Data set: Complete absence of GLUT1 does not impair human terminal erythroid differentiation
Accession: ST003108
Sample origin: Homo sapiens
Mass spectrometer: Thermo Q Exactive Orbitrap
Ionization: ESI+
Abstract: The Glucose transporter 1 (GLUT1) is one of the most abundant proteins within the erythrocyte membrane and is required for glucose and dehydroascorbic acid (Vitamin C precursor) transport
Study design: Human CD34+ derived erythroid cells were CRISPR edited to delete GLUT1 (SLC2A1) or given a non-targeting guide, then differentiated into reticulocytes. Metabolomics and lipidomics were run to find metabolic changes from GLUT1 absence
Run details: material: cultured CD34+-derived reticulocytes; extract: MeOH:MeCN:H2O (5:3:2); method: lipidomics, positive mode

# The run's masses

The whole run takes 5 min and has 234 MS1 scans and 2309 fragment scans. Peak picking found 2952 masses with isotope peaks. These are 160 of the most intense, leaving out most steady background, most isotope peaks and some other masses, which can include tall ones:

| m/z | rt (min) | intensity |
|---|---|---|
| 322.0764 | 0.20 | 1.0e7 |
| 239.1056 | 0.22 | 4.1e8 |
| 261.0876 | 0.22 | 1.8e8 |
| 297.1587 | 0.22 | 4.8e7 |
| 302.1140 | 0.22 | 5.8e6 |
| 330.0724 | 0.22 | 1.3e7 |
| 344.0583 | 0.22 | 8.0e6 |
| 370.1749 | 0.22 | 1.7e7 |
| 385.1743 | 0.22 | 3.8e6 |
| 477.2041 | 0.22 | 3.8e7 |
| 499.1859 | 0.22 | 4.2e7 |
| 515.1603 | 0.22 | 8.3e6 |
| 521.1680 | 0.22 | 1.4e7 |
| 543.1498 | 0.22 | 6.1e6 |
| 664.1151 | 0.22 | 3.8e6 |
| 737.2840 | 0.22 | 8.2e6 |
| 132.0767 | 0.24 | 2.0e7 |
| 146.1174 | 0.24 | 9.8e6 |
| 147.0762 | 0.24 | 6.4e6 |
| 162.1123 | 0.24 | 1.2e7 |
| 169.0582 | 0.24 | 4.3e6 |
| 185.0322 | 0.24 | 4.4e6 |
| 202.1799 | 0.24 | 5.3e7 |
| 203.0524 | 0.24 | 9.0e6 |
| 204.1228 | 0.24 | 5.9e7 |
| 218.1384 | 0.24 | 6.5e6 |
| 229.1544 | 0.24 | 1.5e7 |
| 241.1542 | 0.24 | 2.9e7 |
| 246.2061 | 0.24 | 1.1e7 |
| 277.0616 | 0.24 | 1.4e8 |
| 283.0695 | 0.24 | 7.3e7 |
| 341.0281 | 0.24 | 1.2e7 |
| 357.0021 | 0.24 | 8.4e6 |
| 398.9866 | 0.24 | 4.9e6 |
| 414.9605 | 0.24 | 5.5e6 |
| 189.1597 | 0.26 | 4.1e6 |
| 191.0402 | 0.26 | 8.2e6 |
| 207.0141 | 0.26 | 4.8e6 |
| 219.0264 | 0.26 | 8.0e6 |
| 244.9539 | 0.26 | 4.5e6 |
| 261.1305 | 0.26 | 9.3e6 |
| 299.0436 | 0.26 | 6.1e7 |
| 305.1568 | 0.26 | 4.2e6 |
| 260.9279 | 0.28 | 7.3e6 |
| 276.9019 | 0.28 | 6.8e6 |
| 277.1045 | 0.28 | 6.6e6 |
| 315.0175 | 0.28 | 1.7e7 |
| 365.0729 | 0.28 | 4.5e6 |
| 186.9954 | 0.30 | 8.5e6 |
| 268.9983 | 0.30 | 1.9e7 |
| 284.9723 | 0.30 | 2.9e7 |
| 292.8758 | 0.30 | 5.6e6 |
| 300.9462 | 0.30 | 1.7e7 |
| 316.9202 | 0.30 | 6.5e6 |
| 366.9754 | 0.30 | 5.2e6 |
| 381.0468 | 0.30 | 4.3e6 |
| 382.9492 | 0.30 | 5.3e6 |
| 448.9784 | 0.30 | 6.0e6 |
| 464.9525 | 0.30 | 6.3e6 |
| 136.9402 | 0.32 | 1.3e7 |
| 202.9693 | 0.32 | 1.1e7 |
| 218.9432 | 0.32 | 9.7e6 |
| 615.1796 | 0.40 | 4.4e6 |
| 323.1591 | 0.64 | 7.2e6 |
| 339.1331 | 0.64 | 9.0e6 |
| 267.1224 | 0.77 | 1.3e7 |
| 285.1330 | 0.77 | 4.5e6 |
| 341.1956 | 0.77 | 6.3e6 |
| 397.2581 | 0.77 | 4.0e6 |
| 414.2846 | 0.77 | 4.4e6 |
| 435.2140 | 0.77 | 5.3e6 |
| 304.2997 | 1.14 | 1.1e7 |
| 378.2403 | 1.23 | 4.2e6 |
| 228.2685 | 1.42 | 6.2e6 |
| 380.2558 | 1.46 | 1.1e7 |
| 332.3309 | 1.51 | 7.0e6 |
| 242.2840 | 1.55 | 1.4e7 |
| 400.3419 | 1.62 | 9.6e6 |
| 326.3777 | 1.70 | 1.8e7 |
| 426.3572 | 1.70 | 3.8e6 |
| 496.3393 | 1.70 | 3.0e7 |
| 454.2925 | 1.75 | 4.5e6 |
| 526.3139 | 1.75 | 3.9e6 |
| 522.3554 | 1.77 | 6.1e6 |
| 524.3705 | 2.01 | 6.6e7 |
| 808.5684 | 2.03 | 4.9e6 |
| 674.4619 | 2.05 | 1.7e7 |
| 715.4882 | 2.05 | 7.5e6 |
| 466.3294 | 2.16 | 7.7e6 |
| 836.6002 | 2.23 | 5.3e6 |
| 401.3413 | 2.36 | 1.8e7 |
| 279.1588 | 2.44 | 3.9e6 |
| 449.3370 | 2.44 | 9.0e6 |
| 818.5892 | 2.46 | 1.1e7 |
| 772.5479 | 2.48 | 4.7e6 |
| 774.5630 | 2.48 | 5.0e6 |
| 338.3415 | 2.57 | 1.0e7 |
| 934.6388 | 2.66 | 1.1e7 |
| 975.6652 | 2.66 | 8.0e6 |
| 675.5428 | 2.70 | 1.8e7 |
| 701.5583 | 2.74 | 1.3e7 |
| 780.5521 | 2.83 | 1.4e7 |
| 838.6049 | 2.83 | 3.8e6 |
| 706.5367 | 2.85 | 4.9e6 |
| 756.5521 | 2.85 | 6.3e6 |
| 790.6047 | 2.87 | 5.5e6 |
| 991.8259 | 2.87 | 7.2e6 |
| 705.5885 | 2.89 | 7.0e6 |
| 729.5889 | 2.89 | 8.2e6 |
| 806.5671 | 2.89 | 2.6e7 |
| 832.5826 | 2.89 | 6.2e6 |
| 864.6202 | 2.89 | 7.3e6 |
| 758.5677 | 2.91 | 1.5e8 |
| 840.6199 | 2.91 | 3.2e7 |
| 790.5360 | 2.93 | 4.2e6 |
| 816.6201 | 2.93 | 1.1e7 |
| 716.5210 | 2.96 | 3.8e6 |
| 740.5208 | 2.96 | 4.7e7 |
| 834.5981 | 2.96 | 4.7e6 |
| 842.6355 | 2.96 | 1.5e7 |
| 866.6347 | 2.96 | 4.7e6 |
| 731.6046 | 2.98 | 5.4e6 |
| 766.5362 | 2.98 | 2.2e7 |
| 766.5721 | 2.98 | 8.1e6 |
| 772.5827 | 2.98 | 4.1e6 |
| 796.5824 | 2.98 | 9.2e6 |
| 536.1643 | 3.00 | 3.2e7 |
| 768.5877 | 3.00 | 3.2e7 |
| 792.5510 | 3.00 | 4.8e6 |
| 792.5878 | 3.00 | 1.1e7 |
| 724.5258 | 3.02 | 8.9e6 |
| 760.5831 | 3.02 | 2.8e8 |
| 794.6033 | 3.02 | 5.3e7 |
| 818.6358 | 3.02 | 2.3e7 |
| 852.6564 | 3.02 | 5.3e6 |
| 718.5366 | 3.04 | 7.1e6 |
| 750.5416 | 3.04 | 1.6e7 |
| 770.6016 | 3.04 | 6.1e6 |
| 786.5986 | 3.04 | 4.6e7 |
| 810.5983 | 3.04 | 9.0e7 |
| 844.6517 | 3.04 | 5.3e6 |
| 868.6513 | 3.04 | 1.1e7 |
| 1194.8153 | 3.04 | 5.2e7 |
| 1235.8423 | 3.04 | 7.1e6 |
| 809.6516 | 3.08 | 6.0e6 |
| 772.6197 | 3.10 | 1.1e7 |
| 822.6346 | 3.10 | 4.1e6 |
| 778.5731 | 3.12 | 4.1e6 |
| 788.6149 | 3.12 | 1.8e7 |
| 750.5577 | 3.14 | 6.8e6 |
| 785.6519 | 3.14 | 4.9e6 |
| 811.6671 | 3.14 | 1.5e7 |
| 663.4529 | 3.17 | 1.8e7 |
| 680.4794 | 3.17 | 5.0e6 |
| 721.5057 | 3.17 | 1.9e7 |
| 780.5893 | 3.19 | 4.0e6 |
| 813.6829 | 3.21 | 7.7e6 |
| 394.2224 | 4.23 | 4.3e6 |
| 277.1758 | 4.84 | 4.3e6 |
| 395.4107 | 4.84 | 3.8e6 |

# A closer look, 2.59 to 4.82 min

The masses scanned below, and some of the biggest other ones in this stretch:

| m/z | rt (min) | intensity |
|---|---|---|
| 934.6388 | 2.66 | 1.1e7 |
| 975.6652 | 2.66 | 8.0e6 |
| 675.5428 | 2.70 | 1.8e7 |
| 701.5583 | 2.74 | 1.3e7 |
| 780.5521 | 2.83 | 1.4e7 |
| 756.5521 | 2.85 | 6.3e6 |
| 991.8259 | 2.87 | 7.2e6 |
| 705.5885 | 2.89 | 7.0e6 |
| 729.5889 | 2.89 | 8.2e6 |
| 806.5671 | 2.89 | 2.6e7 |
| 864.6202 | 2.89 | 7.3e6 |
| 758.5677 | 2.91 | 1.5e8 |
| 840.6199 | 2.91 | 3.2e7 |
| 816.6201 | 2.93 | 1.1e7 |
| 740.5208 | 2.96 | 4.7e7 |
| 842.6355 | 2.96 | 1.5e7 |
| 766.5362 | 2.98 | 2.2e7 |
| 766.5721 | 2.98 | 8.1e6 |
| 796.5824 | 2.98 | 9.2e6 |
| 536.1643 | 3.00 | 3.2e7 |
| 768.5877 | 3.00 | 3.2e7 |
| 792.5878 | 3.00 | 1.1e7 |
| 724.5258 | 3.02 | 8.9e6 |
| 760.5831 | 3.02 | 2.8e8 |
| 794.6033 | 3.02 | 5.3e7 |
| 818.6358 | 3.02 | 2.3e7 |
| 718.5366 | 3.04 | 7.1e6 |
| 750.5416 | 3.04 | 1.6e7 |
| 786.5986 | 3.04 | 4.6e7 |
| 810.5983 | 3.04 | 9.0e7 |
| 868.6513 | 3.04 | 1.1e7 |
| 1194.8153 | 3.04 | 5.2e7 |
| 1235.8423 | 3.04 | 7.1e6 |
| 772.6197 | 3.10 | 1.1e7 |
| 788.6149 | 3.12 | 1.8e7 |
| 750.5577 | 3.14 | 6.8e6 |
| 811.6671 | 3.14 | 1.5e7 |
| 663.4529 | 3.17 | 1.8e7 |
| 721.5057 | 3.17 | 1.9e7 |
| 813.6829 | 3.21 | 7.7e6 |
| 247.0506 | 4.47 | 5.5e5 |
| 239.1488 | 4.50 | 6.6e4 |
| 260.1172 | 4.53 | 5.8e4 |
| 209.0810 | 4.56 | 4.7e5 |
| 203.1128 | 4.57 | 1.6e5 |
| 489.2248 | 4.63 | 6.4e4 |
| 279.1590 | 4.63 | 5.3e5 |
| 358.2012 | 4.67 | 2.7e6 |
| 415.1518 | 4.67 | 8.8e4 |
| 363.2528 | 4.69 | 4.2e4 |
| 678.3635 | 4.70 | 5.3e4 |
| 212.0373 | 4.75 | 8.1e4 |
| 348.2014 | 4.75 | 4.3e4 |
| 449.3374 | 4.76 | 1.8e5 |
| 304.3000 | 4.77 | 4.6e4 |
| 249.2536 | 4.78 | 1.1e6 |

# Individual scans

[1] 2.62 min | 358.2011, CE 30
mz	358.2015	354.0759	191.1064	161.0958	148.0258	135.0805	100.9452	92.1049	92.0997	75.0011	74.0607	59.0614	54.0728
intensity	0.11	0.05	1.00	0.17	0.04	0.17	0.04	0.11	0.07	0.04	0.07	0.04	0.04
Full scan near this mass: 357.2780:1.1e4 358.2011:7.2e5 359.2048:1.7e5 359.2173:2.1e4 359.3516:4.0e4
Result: Tentatively Bisphenol A diglycidyl ether, CC(C)(c1ccc(OCC2CO2)cc1)c1ccc(OCC2CO2)cc1 (C21H24O4, [M+NH4]+). Likely class: Benzene and substituted derivatives. This scan alone may not settle the call.
Peak formulas, by exact mass: 135.0805: C9H11O+; 161.0958: C11H13O+; 191.1064: C12H15O2+; 358.2015: C21H28NO4+ precursor
Candidates for C21H24O4 [M+NH4]+, with the chance of each: Bisphenol A diglycidyl ether, CC(C)(c1ccc(OCC2CO2)cc1)c1ccc(OCC2CO2)cc1: 67%; CC(C)(c1ccc(OCC2CO2)cc1)c1ccc(OC2COC2)cc1: 5%; CC(C)(c1ccc(OCC2CO2)cc1)c1ccc(OC2CCO2)cc1: 3%; CC1(Oc2ccc(C(C)(C)c3ccc(OC4(C)CO4)cc3)cc2)CO1: 3%; something else: 22%

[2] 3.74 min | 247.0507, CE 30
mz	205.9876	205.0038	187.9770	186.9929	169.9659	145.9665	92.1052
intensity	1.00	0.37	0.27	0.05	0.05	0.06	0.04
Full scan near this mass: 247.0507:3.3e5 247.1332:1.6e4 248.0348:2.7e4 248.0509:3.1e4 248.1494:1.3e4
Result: Reads as inorganic or metal-containing ion.

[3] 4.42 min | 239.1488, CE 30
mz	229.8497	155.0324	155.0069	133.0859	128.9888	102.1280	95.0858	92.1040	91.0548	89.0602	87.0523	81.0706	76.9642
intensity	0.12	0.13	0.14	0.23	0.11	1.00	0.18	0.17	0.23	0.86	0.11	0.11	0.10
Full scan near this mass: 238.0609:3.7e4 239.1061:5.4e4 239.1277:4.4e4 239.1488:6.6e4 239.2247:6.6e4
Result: Composition C10H23O6+; not identified further. The spectrum may be mixed.

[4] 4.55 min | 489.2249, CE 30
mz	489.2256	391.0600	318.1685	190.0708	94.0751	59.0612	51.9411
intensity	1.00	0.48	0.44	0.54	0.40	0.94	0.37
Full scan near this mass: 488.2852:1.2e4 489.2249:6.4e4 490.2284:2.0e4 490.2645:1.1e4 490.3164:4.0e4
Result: Composition C28H34NaO6+; not identified further. Another ion of the same compound would help confirm this. Much of the strong signal is not assigned to this ion.

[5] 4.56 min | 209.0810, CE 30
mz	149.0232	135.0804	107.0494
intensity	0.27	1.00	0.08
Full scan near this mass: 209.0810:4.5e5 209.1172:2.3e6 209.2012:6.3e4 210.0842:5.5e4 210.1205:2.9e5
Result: Ion C11H13O4+, likely [M+H]+ of C11H12O4; structure open. The spectrum may be mixed.
Peak formulas, by exact mass: 107.0494: C7H7O+; 135.0804: C9H11O+ loss of C2H2O3; 149.0232: C8H5O3+ loss of C3H8O

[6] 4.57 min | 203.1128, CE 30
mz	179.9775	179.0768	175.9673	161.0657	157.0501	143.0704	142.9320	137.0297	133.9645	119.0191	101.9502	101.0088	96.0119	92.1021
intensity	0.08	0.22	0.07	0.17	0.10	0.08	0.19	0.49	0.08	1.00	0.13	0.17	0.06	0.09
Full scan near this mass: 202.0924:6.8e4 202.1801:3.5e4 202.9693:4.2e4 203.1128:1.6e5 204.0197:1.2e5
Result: Probably not a sample metabolite as such: magnesium adduct ion, MgC8H19O4+. The spectrum may be mixed.

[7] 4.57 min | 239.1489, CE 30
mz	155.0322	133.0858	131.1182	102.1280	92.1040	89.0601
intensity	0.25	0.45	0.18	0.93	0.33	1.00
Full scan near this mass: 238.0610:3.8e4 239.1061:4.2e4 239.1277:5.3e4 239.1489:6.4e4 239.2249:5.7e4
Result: Tentatively pentaethylene glycol, OCCOCCOCCOCCOCCO (C10H22O6, [M+H]+). The spectrum may be mixed.

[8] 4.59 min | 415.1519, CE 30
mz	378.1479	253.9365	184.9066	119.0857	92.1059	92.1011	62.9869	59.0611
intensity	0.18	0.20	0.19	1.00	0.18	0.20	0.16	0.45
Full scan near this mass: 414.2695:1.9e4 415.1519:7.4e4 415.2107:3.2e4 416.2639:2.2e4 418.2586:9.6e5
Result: Composition C21H28KO6+; not identified further. Another ion of the same compound would help confirm this. Much of the strong signal is not assigned to this ion.

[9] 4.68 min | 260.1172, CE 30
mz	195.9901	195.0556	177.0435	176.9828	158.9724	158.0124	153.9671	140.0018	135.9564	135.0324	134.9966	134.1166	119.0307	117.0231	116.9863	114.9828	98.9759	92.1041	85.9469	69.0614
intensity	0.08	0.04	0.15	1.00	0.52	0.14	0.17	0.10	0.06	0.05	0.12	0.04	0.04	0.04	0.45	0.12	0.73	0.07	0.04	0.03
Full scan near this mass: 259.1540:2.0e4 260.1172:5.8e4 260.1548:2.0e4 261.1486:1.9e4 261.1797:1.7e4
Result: Probably not a sample metabolite as such: calcium adduct ion, CaC10H22NO4+. The spectrum may be mixed.

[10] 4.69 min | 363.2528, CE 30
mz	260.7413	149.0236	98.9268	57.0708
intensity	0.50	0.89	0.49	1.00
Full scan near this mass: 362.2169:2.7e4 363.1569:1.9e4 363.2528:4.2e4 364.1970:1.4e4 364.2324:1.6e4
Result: Tentatively Diheptyl phthalate, CCCCCCCOC(=O)c1ccccc1C(=O)OCCCCCCC or a related isomer (C22H34O4, [M+H]+). Likely class: Benzene and substituted derivatives. The spectrum may be mixed.
Peak formulas, by exact mass: 57.0708: C4H9+; 149.0236: C8H5O3+

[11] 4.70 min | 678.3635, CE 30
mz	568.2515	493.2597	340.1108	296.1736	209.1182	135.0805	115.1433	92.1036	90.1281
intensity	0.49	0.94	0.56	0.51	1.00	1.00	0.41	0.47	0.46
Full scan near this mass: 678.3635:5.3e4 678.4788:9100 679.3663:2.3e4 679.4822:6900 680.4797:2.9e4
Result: Tentatively CC(C)(c1ccc(OCC(O)CO)cc1)c1ccc(OCC(O)COc2ccc(C(C)(C)c3ccc(OCC(O)CO)cc3)cc2)cc1 (C39H48O9, [M+NH4]+). Likely class: Benzene and substituted derivatives. This scan alone may not settle the call.
Peak formulas, by exact mass: 135.0805: C9H11O+; 209.1182: C12H17O3+; 340.1108: C23H16O3+•; 493.2597: C30H37O6+
Candidates for C39H48O9 [M+NH4]+, with the chance of each: CC(C)(c1ccc(OCC(O)CO)cc1)c1ccc(OCC(O)COc2ccc(C(C)(C)c3ccc(OCC(O)CO)cc3)cc2)cc1: 56%; COC(O)COc1ccc(C(C)(C)c2ccc(OCC(O)COc3ccc(C(C)(C)c4ccc(OCC(O)OC)cc4)cc3)cc2)cc1: 4%; something else: 40%

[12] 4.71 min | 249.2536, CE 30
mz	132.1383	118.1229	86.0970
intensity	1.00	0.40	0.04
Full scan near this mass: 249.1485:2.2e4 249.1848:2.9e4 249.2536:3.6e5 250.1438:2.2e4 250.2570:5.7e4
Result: Small ions: 132.1383 C7H18NO+, 118.1229 C6H16NO+. No formula scored well. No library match.

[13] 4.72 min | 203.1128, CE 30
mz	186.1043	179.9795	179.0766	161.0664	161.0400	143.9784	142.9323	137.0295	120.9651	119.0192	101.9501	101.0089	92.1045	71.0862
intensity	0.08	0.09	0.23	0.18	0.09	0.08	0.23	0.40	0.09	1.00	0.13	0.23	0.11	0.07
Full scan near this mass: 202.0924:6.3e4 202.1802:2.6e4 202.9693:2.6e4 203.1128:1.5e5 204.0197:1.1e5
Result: Probably not a sample metabolite as such: magnesium adduct ion, MgC8H19O4+. The spectrum may be mixed.

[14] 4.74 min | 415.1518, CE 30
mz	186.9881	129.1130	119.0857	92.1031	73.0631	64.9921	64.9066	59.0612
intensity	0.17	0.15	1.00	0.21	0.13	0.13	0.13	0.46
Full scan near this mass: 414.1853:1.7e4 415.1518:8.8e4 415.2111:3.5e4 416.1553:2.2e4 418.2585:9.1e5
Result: Composition C21H28KO6+; not identified further. Another ion of the same compound would help confirm this. Much of the strong signal is not assigned to this ion.

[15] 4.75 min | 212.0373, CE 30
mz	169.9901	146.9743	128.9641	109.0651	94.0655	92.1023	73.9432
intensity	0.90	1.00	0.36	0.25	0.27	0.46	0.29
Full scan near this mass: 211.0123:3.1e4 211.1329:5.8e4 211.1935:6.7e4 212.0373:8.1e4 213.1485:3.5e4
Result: Probably not a sample metabolite as such: iron adduct ion, FeC8H14NO2+. This scan alone may not settle the call. The spectrum may be mixed.

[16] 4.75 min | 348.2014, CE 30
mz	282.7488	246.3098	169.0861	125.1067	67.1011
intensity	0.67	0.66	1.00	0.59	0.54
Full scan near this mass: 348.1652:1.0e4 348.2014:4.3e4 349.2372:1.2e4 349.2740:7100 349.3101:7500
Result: Ion formula probably C16H30NO7+. Much of the strong signal is not assigned to this ion.

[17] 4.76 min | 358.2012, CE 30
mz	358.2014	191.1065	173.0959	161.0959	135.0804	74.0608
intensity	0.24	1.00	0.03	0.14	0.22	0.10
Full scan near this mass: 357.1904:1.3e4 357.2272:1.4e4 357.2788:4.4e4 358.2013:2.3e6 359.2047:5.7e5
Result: [M+NH4]+ of C21H24O4, probably Bisphenol A diglycidyl ether, CC(C)(c1ccc(OCC2CO2)cc1)c1ccc(OCC2CO2)cc1. Likely class: Benzene and substituted derivatives.
Peak formulas, by exact mass: 135.0804: C9H11O+; 161.0959: C11H13O+; 191.1065: C12H15O2+ (piece *C(C)(C)c1ccc(OCC2CO2)cc1); 358.2014: C21H28NO4+ precursor
Candidates for C21H24O4 [M+NH4]+, with the chance of each: Bisphenol A diglycidyl ether, CC(C)(c1ccc(OCC2CO2)cc1)c1ccc(OCC2CO2)cc1: 89%; something else: 11%

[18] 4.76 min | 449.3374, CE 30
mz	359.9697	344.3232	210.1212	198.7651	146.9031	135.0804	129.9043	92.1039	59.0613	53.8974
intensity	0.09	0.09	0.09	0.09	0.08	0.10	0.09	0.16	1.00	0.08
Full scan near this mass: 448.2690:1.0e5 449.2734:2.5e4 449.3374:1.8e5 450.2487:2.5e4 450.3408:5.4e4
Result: Ion formula probably C26H45N2O4+.
Peak formulas, by exact mass: 59.0613: C2H7N2+; 135.0804: C9H11O+

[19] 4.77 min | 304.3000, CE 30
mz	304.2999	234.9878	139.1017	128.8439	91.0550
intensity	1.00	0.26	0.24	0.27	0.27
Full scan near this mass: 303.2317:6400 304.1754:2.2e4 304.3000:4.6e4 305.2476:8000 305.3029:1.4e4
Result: Ion formula probably C21H38N+. The spectrum may be mixed.

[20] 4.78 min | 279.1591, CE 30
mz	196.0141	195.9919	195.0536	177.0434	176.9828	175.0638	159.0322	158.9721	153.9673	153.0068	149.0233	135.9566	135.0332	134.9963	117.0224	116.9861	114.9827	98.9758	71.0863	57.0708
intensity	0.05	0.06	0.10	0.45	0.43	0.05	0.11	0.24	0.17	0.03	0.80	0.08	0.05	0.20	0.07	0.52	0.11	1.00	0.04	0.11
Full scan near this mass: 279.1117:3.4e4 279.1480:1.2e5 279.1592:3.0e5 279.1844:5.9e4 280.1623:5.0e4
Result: Ion formula probably C16H23O4+. This scan alone may not settle the call. Much of the strong signal is not assigned to this ion. The spectrum may be mixed.

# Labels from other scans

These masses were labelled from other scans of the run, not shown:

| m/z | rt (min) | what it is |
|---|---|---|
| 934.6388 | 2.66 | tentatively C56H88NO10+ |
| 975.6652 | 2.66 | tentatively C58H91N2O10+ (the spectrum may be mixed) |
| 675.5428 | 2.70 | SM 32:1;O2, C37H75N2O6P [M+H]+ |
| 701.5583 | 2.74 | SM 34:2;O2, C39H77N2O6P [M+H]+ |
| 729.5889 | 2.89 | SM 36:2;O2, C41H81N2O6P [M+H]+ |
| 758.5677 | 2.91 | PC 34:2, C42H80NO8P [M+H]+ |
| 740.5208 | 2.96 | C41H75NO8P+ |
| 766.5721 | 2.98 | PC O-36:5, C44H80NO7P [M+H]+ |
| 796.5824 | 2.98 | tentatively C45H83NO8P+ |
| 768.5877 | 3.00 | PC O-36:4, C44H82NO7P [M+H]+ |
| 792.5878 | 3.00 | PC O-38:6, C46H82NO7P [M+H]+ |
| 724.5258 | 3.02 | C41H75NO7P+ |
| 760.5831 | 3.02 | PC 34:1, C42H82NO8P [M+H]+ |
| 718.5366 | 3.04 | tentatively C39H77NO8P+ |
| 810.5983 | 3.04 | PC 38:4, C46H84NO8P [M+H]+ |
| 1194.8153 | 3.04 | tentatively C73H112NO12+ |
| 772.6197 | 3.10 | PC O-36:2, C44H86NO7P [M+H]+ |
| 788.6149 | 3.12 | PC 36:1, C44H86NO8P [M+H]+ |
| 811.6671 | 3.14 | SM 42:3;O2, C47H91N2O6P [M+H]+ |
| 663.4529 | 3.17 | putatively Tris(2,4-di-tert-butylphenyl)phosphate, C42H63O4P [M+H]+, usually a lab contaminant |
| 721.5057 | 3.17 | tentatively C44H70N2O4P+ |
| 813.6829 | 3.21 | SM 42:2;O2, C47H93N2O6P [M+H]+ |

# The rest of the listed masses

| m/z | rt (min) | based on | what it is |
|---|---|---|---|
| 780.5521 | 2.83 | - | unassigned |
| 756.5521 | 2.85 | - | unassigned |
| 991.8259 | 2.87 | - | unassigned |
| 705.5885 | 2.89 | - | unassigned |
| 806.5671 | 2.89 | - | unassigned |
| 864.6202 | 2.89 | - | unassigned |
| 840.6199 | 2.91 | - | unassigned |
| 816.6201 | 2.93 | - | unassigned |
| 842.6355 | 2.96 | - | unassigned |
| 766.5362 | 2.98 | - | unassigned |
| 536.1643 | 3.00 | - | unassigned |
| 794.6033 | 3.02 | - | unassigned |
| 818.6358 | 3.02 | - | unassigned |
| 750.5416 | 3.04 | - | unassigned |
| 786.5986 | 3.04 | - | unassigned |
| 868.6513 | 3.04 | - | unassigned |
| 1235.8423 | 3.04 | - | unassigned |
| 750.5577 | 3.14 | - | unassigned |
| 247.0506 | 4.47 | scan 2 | probably an inorganic or metal-containing ion |
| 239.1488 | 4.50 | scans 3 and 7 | tentatively pentaethylene glycol, C10H22O6 [M+H]+ (the spectrum may be mixed), usually a lab contaminant |
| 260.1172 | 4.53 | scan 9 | probably a calcium adduct ion |
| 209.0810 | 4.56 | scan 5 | probably C11H12O4 [M+H]+ (the spectrum may be mixed) |
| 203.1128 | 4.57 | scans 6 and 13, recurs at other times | probably a magnesium adduct ion (perhaps background, or a peak's tail) |
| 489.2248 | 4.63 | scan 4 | probably C28H34NaO6+ (the spectrum may be mixed) |
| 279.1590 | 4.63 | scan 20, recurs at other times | tentatively C16H23O4+ (the spectrum may be mixed) (perhaps background, or a peak's tail) |
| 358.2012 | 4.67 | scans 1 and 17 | likely Bisphenol A diglycidyl ether, C21H24O4 [M+NH4]+, usually a lab contaminant |
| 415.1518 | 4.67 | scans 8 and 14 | probably C21H28KO6+ (the spectrum may be mixed) |
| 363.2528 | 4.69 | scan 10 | tentatively Diheptyl phthalate or an isomer, C22H34O4 [M+H]+ (the spectrum may be mixed), usually a lab contaminant |
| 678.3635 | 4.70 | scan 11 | tentatively CC(C)(c1ccc(OCC(O)CO)cc1)c1ccc(OCC(O)COc2ccc(C(C)(C)c3ccc(OCC(O)CO)cc3)cc2)cc1, C39H48O9 [M+NH4]+, usually a lab contaminant |
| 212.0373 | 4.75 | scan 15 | probably an iron adduct ion |
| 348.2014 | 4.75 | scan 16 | tentatively C16H30NO7+ (the spectrum may be mixed) |
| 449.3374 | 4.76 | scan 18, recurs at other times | tentatively C26H45N2O4+ (perhaps background, or a peak's tail) |
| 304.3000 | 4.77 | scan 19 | tentatively C21H38N+ (the spectrum may be mixed) |
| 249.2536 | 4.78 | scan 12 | unassigned |